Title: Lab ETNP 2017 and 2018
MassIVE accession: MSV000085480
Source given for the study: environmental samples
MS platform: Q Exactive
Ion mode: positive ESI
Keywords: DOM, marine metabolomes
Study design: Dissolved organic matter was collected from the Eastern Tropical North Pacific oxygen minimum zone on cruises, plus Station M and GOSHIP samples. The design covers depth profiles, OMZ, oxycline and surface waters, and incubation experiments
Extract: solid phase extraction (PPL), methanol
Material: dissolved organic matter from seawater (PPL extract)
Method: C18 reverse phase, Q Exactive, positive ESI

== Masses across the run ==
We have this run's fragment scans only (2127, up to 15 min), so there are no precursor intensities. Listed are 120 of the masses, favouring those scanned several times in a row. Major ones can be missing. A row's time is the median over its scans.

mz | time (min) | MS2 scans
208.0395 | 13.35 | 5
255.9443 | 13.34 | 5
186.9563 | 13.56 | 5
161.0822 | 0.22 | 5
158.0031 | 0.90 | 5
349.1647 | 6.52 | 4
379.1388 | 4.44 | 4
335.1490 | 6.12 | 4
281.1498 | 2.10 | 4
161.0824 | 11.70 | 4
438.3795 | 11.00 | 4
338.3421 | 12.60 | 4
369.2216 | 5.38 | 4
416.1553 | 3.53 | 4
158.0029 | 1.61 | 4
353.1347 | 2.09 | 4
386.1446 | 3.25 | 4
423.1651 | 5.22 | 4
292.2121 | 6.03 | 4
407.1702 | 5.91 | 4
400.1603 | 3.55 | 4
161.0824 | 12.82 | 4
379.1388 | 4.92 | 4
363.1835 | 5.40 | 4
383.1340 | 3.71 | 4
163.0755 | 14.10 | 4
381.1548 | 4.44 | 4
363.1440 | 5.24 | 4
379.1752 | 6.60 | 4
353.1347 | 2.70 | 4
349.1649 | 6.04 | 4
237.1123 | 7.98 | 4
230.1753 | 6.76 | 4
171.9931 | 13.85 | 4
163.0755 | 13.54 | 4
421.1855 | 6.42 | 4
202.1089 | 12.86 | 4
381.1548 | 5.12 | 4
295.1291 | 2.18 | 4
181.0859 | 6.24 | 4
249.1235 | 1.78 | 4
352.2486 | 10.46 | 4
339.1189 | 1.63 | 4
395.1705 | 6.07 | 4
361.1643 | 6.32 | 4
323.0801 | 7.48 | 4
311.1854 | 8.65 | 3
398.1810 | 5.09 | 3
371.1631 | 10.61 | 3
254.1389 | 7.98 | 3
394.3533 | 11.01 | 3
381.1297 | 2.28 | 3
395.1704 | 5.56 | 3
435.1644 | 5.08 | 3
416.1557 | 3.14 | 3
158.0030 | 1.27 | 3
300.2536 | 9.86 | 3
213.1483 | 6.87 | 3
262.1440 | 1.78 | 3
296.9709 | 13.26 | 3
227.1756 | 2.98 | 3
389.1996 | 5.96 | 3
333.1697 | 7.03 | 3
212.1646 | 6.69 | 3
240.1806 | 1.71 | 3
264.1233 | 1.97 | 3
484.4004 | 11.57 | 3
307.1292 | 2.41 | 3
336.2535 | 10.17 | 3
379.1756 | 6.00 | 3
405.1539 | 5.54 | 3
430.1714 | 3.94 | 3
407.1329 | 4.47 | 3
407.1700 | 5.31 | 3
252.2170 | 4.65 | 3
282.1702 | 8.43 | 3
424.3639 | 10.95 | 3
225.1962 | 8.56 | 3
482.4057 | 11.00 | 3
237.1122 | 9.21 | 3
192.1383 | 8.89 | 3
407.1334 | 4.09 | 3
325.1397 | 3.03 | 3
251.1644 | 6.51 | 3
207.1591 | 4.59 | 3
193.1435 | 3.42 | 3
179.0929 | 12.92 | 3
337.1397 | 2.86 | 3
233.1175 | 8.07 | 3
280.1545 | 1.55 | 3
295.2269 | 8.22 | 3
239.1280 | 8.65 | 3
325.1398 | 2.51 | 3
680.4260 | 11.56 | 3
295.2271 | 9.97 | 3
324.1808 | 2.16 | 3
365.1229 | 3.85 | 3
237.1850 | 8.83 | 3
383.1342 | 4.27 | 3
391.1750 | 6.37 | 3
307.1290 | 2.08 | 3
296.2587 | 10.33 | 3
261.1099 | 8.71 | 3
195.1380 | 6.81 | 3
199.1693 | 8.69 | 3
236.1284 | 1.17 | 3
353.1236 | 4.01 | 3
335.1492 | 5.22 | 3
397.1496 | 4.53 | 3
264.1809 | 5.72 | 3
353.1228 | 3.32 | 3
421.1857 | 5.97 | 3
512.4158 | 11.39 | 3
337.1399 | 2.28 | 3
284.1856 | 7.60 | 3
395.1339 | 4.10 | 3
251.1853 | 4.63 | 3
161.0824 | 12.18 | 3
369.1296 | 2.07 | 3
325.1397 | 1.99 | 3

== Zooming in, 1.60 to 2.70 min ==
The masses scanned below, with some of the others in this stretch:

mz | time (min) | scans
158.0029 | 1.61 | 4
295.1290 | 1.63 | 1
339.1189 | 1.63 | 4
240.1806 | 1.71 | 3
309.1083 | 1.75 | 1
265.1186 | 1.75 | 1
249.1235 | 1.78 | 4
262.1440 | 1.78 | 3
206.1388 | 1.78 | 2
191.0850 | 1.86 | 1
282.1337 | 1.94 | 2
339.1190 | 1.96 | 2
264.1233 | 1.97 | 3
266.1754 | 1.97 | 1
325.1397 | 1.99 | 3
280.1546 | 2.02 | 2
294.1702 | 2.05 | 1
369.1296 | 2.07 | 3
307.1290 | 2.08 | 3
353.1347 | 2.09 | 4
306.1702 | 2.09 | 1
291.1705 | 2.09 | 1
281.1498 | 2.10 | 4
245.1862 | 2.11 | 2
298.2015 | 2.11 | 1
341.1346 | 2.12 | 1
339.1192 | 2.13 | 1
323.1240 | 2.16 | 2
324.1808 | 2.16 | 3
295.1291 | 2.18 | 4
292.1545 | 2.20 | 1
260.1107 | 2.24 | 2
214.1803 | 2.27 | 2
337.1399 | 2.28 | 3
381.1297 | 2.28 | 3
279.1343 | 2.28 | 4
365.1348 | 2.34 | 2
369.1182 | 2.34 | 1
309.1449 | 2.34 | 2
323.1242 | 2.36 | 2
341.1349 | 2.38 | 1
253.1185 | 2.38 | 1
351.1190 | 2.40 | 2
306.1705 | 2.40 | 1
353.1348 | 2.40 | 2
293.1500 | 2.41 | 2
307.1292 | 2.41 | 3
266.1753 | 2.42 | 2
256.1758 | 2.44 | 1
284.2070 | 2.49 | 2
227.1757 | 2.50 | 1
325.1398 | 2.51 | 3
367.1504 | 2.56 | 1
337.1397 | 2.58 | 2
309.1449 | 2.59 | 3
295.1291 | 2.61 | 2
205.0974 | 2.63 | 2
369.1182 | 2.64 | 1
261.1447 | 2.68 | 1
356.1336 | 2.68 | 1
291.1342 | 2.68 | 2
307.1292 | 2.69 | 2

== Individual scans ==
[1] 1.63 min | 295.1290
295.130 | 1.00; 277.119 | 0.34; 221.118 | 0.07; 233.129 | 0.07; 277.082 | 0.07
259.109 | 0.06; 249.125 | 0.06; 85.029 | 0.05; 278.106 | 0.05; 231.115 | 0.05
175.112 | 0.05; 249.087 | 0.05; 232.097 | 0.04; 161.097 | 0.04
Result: Likely formula C14H18N2O5 ([M+H]+, ion C14H19N2O5+).
Peak formulas, by exact mass: 295.130 precursor | 277.119 C14H17N2O4+ loss of H2O | 249.087 C12H13N2O4+ loss of C2H6O | 233.129 C13H17N2O2+ loss of CH2O3 | 232.097 C13H14NO3+ loss of CH5NO2 | 221.118 C13H17O3+ loss of CH2N2O2 | 175.112 C12H15O+ | 161.097 C11H13O+ | 85.029 C4H5O2+

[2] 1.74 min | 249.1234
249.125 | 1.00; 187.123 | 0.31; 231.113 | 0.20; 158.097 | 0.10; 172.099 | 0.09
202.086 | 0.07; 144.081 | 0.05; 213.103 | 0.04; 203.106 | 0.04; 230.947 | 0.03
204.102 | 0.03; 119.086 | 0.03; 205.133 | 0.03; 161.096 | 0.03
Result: Likely formula C13H16N2O3 ([M+H]+, ion C13H17N2O3+).
Peak formulas, by exact mass: 249.125 precursor | 231.113 C13H15N2O2+ loss of H2O | 213.103 C13H13N2O+ loss of 2 H2O | 205.133 C12H17N2O+ loss of CO2 | 204.102 C12H14NO2+ loss of CH3NO | 202.086 C12H12NO2+ loss of CH5NO | 187.123 C12H15N2+ loss of CH2O3 | 172.099 C11H12N2+• | 161.096 C11H13O+ loss of C2H4N2O2 | 158.097 C11H12N+ loss of C2H5NO3 | 144.081 C10H10N+ | 119.086 C9H11+

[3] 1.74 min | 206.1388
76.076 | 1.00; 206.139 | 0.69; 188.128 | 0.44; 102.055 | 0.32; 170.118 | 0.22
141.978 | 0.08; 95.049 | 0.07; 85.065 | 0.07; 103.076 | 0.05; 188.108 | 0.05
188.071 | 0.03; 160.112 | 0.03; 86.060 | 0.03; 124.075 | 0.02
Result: Putatively Dexpanthenol (C9H19NO4, [M+H]+): CC(C)(CO)C(O)C(=O)NCCCO Regioisomers cannot be ruled out by MS2.
Peak formulas, by exact mass: 206.139 precursor | 188.128 C9H18NO3+ loss of H2O | 170.118 C9H16NO2+ loss of 2 H2O | 124.075 C7H10NO+ | 103.076 C5H11O2+ from *C(O)C(C)(C)CO | 102.055 C4H8NO2+ from *C(=O)NCCCO | 95.049 C6H7O+ | 86.060 C4H8NO+ | 85.065 C5H9O+ | 76.076 C3H10NO+

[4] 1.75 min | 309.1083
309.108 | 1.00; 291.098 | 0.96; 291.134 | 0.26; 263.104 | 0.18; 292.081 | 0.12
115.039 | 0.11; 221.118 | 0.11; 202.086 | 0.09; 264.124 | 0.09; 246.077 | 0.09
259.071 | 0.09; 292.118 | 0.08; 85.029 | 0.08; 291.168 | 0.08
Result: Likely formula C14H16N2O6 ([M+H]+, ion C14H17N2O6+).
Peak formulas, by exact mass: 309.108 precursor | 292.081 C14H14NO6+ loss of NH3 | 291.098 C14H15N2O5+ loss of H2O | 263.104 C13H15N2O4+ loss of CH2O2 | 259.071 C13H11N2O4+ | 246.077 C13H12NO4+ loss of CH5NO2 | 221.118 C13H17O3+ loss of CN2O3 | 202.086 C12H12NO2+ | 115.039 C5H7O3+ | 85.029 C4H5O2+
Candidates for C14H16N2O6 [M+H]+, with the chance of each: 0.10 Indicaxanthin, O=C([O-])C1=CC(=CC=[N+]2CCCC2C(=O)O)CC(C(=O)O)N1 | 0.90 something else

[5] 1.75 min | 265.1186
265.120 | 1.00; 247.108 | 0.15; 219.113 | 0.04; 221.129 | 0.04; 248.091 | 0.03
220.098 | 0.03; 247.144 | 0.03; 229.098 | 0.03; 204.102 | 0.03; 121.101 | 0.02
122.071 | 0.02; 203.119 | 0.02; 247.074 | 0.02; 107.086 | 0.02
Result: Ion formula C13H17N2O4+; adduct and structure open.
Peak formulas, by exact mass: 265.120 precursor | 247.108 C13H15N2O3+ loss of H2O | 229.098 C13H13N2O2+ loss of 2 H2O | 221.129 C12H17N2O2+ loss of CO2 | 220.098 C12H14NO3+ loss of CH3NO | 219.113 C12H15N2O2+ loss of CH2O2 | 204.102 C12H14NO2+ loss of CH3NO2 | 203.119 C12H15N2O+ loss of CH2O3 | 121.101 C9H13+ | 107.086 C8H11+

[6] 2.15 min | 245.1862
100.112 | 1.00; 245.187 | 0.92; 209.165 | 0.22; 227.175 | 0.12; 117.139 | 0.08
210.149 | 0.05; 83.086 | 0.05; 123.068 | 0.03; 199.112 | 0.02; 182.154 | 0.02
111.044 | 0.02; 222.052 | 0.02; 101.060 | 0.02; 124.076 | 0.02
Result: Likely formula C12H24N2O3 ([M+H]+, ion C12H25N2O3+).
Peak formulas, by exact mass: 245.187 precursor | 227.175 C12H23N2O2+ loss of H2O | 210.149 C12H20NO2+ loss of H2O + NH3 | 209.165 C12H21N2O+ loss of 2 H2O | 117.139 C6H17N2+ | 100.112 C6H14N+ | 83.086 C6H11+
Candidates for C12H24N2O3 [M+H]+, with the chance of each: 0.22 6-(6-aminohexylamino)-6-oxohexanoic acid, NCCCCCCNC(=O)CCCCC(=O)O (in silico) | 0.78 something else

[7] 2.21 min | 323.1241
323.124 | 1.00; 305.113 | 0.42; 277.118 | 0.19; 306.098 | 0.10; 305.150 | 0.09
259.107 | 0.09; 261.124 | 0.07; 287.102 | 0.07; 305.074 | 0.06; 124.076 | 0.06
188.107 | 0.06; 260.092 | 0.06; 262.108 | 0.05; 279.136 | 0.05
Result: Ion formula C15H19N2O6+; adduct and structure open.
Peak formulas, by exact mass: 323.124 precursor | 306.098 C15H16NO6+ loss of NH3 | 305.113 C15H17N2O5+ loss of H2O | 277.118 C14H17N2O4+ loss of CH2O2 | 262.108 C14H16NO4+ loss of CH3NO2 | 261.124 C14H17N2O3+ loss of CH2O3 | 260.092 C14H14NO4+ loss of CH5NO2 | 188.107 C12H14NO+ | 124.076 C7H10NO+

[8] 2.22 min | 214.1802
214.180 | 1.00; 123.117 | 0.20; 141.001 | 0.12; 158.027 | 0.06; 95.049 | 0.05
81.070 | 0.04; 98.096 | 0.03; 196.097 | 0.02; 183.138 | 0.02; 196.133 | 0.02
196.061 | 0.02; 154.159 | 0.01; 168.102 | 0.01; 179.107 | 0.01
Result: Likely formula C12H23NO2 ([M+H]+, ion C12H24NO2+).
Peak formulas, by exact mass: 214.180 precursor | 183.138 C11H19O2+ loss of CH5N | 154.159 C10H20N+ loss of C2H4O2 | 123.117 C9H15+ loss of C3H9NO2 | 98.096 C6H12N+ | 95.049 C6H7O+ | 81.070 C6H9+

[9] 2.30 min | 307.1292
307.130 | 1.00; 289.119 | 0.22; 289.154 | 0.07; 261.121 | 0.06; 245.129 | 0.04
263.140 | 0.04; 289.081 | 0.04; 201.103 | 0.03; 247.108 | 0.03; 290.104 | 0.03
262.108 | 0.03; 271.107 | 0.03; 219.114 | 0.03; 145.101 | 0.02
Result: Ion formula C15H19N2O5+; adduct and structure open.
Peak formulas, by exact mass: 307.130 precursor | 290.104 C15H16NO5+ loss of NH3 | 289.119 C15H17N2O4+ loss of H2O | 263.140 C14H19N2O3+ loss of CO2 | 262.108 C14H16NO4+ loss of CH3NO | 247.108 C13H15N2O3+ loss of C2H4O2 | 245.129 C14H17N2O2+ loss of CH2O3 | 219.114 C12H15N2O2+ loss of C3H4O3 | 201.103 C12H13N2O+ | 145.101 C11H13+

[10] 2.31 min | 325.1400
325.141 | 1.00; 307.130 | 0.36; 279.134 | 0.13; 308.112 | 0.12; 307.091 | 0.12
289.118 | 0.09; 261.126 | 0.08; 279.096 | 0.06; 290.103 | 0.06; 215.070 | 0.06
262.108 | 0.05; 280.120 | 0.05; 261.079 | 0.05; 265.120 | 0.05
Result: Ion formula C15H21N2O6+; adduct and structure open.
Peak formulas, by exact mass: 325.141 precursor | 307.130 C15H19N2O5+ loss of H2O | 290.103 C15H16NO5+ loss of H2O + NH3 | 289.118 C15H17N2O4+ loss of 2 H2O | 279.134 C14H19N2O4+ loss of CH2O2 | 262.108 C14H16NO4+ loss of CH5NO2 | 215.070 C13H11O3+

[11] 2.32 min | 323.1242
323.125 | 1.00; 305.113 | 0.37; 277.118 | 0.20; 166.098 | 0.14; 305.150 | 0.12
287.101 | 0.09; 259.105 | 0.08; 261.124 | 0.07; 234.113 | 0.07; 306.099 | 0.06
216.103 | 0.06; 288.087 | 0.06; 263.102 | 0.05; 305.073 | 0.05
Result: Ion formula C15H19N2O6+; adduct and structure open.
Peak formulas, by exact mass: 323.125 precursor | 306.099 C15H16NO6+ loss of NH3 | 305.113 C15H17N2O5+ loss of H2O | 288.087 C15H14NO5+ loss of H2O + NH3 | 277.118 C14H17N2O4+ loss of CH2O2 | 263.102 C13H15N2O4+ loss of C2H4O2 | 261.124 C14H17N2O3+ loss of CH2O3 | 259.105 C11H17NO6+• | 234.113 C13H16NO3+ loss of C2H3NO3 | 216.103 C13H14NO2+ | 166.098 C10H14O2+•

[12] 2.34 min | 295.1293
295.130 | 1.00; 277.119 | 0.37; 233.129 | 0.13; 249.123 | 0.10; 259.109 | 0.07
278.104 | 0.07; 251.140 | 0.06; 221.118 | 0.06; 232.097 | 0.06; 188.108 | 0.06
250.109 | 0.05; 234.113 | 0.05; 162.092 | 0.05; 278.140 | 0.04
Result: Ion formula C14H19N2O5+; adduct and structure open.
Peak formulas, by exact mass: 295.130 precursor | 277.119 C14H17N2O4+ loss of H2O | 251.140 C13H19N2O3+ loss of CO2 | 250.109 C13H16NO4+ loss of CH3NO | 249.123 C13H17N2O3+ loss of CH2O2 | 234.113 C13H16NO3+ loss of CH3NO2 | 233.129 C13H17N2O2+ loss of CH2O3 | 232.097 C13H14NO3+ loss of CH5NO2 | 221.118 C13H17O3+ loss of CH2N2O2 | 188.108 C12H14NO+ | 162.092 C10H12NO+

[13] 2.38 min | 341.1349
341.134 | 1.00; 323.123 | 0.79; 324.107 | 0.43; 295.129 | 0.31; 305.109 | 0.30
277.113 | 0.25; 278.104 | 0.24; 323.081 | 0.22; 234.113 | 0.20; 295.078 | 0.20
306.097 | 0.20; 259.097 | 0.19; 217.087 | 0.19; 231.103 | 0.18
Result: Ion formula C15H21N2O7+; adduct and structure open.
Peak formulas, by exact mass: 341.134 precursor | 323.123 C15H19N2O6+ loss of H2O | 306.097 C15H16NO6+ loss of H2O + NH3 | 295.129 C14H19N2O5+ loss of CH2O2 | 234.113 C13H16NO3+ | 231.103 C14H15O3+ | 217.087 C13H13O3+

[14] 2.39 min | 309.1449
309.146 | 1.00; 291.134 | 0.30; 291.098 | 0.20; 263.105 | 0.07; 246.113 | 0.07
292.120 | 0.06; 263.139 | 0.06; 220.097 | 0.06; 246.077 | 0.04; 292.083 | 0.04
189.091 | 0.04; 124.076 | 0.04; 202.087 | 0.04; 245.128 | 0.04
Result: Ion formula C15H21N2O5+; adduct and structure open.
Peak formulas, by exact mass: 309.146 precursor | 291.134 C15H19N2O4+ loss of H2O | 263.139 C14H19N2O3+ loss of CH2O2 | 246.113 C14H16NO3+ loss of CH5NO2 | 246.077 C13H12NO4+ | 245.128 C14H17N2O2+ loss of CH2O2 + H2O | 220.097 C12H14NO3+ loss of C3H7NO2 | 202.087 C12H12NO2+ | 189.091 C12H13O2+ | 124.076 C7H10NO+

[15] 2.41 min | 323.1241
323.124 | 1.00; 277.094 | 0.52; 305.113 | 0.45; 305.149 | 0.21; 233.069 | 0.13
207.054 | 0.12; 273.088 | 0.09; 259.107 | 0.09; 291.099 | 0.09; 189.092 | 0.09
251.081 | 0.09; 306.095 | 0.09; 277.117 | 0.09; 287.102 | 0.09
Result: Ion formula C15H19N2O6+; adduct and structure open.
Peak formulas, by exact mass: 323.124 precursor | 305.113 C15H17N2O5+ loss of H2O | 277.094 C14H15NO5+• | 273.088 C14H13N2O4+ | 251.081 C15H11N2O2+ | 233.069 C12H11NO4+• | 189.092 C12H13O2+

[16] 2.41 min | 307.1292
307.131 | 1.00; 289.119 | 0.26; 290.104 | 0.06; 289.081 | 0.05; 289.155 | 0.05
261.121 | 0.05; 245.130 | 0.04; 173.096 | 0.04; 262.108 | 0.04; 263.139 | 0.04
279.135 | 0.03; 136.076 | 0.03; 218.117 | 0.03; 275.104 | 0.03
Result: Ion formula C15H19N2O5+; adduct and structure open.
Peak formulas, by exact mass: 307.131 precursor | 290.104 C15H16NO5+ loss of NH3 | 289.119 C15H17N2O4+ loss of H2O | 279.135 C14H19N2O4+ loss of CO | 275.104 C14H15N2O4+ loss of CH4O | 263.139 C14H19N2O3+ loss of CO2 | 262.108 C14H16NO4+ loss of CH3NO | 245.130 C14H17N2O2+ loss of CH2O3 | 218.117 C13H16NO2+ loss of C2H3NO3 | 173.096 C12H13O+ | 136.076 C8H10NO+

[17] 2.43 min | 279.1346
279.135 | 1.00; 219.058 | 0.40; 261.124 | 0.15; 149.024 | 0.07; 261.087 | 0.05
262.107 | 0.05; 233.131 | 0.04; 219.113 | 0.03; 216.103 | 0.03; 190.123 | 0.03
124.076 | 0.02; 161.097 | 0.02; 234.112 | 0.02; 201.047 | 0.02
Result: Ion formula C14H19N2O4+; adduct and structure open. A better scan would help confirm this.

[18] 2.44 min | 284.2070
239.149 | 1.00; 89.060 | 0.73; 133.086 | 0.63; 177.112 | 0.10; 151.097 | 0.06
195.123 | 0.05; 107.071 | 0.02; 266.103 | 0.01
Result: [M+NH4]+ of C12H26O6; best candidate, uncertain: 3,6,9,12,15-Pentaoxaheptadecan-1-ol, CCOCCOCCOCCOCCOCCO.
Peak formulas, by exact mass: 239.149 C10H23O6+ loss of C2H7N | 195.123 C8H19O5+ loss of C4H11NO | 151.097 C6H15O4+ | 133.086 C6H13O3+ | 89.060 C4H9O2+
Candidates for C12H26O6 [M+NH4]+, with the chance of each: 0.55 3,6,9,12,15-Pentaoxaheptadecan-1-ol, CCOCCOCCOCCOCCOCCO | 0.45 something else

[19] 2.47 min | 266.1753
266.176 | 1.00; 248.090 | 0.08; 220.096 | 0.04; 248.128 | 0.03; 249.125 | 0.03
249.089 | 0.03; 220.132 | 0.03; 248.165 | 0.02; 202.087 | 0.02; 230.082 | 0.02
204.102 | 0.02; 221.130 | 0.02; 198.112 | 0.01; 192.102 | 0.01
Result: Ion formula C15H24NO3+; adduct and structure open.

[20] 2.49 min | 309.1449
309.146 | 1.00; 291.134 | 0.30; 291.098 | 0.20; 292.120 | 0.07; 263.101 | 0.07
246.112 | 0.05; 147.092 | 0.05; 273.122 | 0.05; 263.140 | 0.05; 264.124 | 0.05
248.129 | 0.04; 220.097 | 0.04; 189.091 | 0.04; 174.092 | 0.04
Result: Ion formula C15H21N2O5+; adduct and structure open.
Peak formulas, by exact mass: 309.146 precursor | 291.134 C15H19N2O4+ loss of H2O | 264.124 C14H18NO4+ loss of CH3NO | 263.140 C14H19N2O3+ loss of CH2O2 | 248.129 C14H18NO3+ loss of CH3NO2 | 246.112 C14H16NO3+ loss of CH5NO2 | 220.097 C12H14NO3+ loss of C3H7NO2 | 189.091 C12H13O2+ | 174.092 C11H12NO+ | 147.092 C9H11N2+

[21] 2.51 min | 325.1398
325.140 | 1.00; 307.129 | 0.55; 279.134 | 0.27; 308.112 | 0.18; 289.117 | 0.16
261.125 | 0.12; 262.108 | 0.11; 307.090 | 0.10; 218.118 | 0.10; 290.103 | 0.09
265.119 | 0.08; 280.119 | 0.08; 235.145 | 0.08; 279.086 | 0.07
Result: Ion formula C15H21N2O6+; adduct and structure open.
Peak formulas, by exact mass: 325.140 precursor | 307.129 C15H19N2O5+ loss of H2O | 290.103 C15H16NO5+ loss of H2O + NH3 | 280.119 C14H18NO5+ loss of CH3NO | 279.134 C14H19N2O4+ loss of CH2O2 | 279.086 C14H15O6+ loss of CH6N2 | 265.119 C13H17N2O4+ loss of C2H4O2 | 262.108 C14H16NO4+ loss of CH5NO2 | 235.145 C13H19N2O2+ loss of C2H2O4 | 218.118 C13H16NO2+

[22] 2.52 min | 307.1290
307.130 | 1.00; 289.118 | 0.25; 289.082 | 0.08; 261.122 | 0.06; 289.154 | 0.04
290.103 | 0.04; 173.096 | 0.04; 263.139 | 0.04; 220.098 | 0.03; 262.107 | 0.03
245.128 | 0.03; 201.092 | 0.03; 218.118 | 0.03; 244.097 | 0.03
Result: Ion formula C15H19N2O5+; adduct and structure open.
Peak formulas, by exact mass: 307.130 precursor | 290.103 C15H16NO5+ loss of NH3 | 289.118 C15H17N2O4+ loss of H2O | 263.139 C14H19N2O3+ loss of CO2 | 262.107 C14H16NO4+ loss of CH3NO | 245.128 C14H17N2O2+ loss of CH2O3 | 244.097 C14H14NO3+ loss of CH5NO2 | 220.098 C12H14NO3+ loss of C3H5NO2 | 218.118 C13H16NO2+ loss of C2H3NO3 | 201.092 C13H13O2+ | 173.096 C12H13O+

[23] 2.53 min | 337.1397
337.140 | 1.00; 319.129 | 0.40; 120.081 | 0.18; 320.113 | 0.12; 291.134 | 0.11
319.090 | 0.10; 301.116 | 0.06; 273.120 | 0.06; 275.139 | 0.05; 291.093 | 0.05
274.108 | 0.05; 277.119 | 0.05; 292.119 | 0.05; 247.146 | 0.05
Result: Ion formula C16H21N2O6+; adduct and structure open.
Peak formulas, by exact mass: 337.140 precursor | 320.113 C16H18NO6+ loss of NH3 | 319.129 C16H19N2O5+ loss of H2O | 291.134 C15H19N2O4+ loss of CH2O2 | 277.119 C14H17N2O4+ loss of C2H4O2 | 275.139 C15H19N2O3+ loss of CH2O3 | 274.108 C15H16NO4+ loss of CH5NO2 | 273.120 C12H19NO6+• | 120.081 C8H10N+

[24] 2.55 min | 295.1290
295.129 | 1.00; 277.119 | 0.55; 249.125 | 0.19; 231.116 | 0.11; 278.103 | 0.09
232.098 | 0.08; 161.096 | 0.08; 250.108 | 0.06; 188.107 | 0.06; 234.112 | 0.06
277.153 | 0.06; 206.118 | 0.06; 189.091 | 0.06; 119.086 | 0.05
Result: Ion formula C14H19N2O5+; adduct and structure open.
Peak formulas, by exact mass: 295.129 precursor | 278.103 C14H16NO5+ loss of NH3 | 277.119 C14H17N2O4+ loss of H2O | 250.108 C13H16NO4+ loss of CH3NO | 234.112 C13H16NO3+ loss of CH3NO2 | 232.098 C13H14NO3+ loss of CH5NO2 | 206.118 C12H16NO2+ loss of C2H3NO3 | 189.091 C12H13O2+ | 188.107 C12H14NO+ | 161.096 C11H13O+ | 119.086 C9H11+

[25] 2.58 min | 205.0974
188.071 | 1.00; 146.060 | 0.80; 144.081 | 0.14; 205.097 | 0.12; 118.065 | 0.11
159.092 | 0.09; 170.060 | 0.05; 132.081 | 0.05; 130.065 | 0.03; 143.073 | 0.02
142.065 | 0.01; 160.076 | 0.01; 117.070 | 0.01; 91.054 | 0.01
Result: [M+H]+ of Tryptophan (C11H12N2O2); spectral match. NC(Cc1c[nH]c2ccccc12)C(=O)O Could also be O=C(O)CNCc1c[nH]c2ccccc12.
Peak formulas, by exact mass: 205.097 precursor | 188.071 C11H10NO2+ loss of NH3 | 170.060 C11H8NO+ loss of H2O + NH3 | 160.076 C10H10NO+ loss of CH3NO | 159.092 C10H11N2+ loss of CH2O2 | 146.060 C9H8NO+ loss of C2H5NO | 144.081 C10H10N+ loss of CH3NO2 | 142.065 C10H8N+ loss of CH5NO2 | 132.081 C9H10N+ loss of C2H3NO2 | 130.065 C9H8N+ loss of C2H5NO2 | 118.065 C8H8N+ loss of C3H5NO2 | 117.070 C9H9+ loss of C2H4N2O2 | 91.054 C7H7+

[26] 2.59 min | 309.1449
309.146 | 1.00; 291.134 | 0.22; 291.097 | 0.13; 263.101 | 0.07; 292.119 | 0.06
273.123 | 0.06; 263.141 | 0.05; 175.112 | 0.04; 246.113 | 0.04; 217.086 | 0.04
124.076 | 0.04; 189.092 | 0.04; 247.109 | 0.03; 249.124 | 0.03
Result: Ion formula C15H21N2O5+; adduct and structure open.
Peak formulas, by exact mass: 309.146 precursor | 291.134 C15H19N2O4+ loss of H2O | 273.123 C15H17N2O3+ loss of 2 H2O | 249.124 C13H17N2O3+ loss of C2H4O2 | 247.109 C13H15N2O3+ loss of C2H6O2 | 246.113 C14H16NO3+ loss of CH5NO2 | 217.086 C13H13O3+ loss of C2H8N2O2 | 189.092 C12H13O2+ | 175.112 C12H15O+ | 124.076 C7H10NO+

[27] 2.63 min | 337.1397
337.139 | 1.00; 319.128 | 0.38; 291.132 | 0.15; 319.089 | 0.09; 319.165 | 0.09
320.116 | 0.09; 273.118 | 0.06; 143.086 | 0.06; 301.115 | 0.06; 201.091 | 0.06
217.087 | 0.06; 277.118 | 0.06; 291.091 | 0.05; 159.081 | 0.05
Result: Tentative composition C16H21N2O6+.
Peak formulas, by exact mass: 337.139 precursor | 319.128 C16H19N2O5+ loss of H2O | 277.118 C14H17N2O4+ loss of C2H4O2 | 217.087 C13H13O3+ | 201.091 C13H13O2+ | 159.081 C11H11O+ | 143.086 C11H11+

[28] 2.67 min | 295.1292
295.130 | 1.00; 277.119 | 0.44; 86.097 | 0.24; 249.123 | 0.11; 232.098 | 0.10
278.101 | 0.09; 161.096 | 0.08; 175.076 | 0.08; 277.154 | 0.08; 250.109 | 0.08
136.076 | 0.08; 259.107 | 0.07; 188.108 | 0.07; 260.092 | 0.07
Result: Ion formula C14H19N2O5+; adduct and structure open.
Peak formulas, by exact mass: 295.130 precursor | 277.119 C14H17N2O4+ loss of H2O | 260.092 C14H14NO4+ loss of H2O + NH3 | 249.123 C13H17N2O3+ loss of CH2O2 | 232.098 C13H14NO3+ loss of CH5NO2 | 188.108 C12H14NO+ | 175.076 C11H11O2+ | 161.096 C11H13O+ | 136.076 C8H10NO+ | 86.097 C5H12N+

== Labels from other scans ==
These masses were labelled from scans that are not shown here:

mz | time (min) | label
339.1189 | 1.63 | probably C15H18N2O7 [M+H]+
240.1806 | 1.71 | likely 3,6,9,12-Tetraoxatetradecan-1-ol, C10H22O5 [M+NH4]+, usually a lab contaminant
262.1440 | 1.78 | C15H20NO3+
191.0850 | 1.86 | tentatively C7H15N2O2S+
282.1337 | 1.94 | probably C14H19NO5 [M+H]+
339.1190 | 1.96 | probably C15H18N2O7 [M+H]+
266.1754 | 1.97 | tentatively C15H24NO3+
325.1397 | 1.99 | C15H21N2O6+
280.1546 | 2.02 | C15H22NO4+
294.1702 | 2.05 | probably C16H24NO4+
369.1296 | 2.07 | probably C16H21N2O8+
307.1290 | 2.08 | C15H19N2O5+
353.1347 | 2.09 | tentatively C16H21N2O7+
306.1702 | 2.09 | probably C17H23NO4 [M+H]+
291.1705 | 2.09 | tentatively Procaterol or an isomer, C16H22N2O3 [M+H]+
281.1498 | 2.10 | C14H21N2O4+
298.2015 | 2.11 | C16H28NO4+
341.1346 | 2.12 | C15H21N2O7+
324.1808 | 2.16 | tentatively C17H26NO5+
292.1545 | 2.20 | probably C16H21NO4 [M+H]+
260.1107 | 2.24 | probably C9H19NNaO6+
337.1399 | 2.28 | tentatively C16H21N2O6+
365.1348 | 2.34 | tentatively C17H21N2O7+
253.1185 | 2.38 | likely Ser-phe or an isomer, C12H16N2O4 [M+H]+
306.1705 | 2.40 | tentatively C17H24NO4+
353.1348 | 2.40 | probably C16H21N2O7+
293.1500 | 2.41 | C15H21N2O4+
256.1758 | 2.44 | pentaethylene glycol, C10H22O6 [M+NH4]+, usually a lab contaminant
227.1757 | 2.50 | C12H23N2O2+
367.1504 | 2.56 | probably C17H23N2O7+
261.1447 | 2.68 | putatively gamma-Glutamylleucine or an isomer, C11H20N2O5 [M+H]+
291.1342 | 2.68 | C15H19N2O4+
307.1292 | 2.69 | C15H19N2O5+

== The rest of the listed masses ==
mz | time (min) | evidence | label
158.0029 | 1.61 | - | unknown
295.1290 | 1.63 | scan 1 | probably C14H18N2O5 [M+H]+
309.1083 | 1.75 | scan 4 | probably C14H16N2O6 [M+H]+
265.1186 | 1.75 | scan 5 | C13H17N2O4+
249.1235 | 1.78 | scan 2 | probably C13H16N2O3 [M+H]+
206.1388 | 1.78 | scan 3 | putatively Dexpanthenol, C9H19NO4 [M+H]+
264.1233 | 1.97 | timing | probably [M+H-H2O]+ of the molecule that gives 282.1337 (C14H19NO5)
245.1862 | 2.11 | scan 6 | probably C12H24N2O3 [M+H]+
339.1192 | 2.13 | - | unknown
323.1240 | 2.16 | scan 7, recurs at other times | C15H19N2O6+ (perhaps background, or a peak's tail)
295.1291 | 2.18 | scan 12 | C14H19N2O5+
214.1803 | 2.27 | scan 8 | probably C12H23NO2 [M+H]+
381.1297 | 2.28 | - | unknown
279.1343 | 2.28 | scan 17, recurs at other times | probably C14H19N2O4+ (perhaps background, or a peak's tail)
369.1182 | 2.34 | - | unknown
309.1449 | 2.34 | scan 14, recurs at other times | C15H21N2O5+ (perhaps background, or a peak's tail)
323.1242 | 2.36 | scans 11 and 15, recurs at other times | C15H19N2O6+ (perhaps background, or a peak's tail)
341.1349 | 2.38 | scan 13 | C15H21N2O7+
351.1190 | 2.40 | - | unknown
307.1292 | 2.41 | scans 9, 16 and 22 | C15H19N2O5+
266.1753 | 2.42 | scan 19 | probably C15H24NO3+
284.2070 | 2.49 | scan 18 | tentatively 3,6,9,12,15-Pentaoxaheptadecan-1-ol, C12H26O6 [M+NH4]+, usually a lab contaminant
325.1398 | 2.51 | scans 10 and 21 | C15H21N2O6+
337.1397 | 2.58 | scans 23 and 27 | C16H21N2O6+
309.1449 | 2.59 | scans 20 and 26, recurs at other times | C15H21N2O5+ (perhaps background, or a peak's tail)
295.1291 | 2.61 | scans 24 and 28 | C14H19N2O5+
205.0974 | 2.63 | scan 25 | putatively Tryptophan or an isomer, C11H12N2O2 [M+H]+
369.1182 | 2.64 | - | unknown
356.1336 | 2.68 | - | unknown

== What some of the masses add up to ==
- At 1.94 min, 2 masses probably come from one molecule, C14H19NO5: 282.1337 [M+H]+ and 264.1233 [M+H-H2O]+.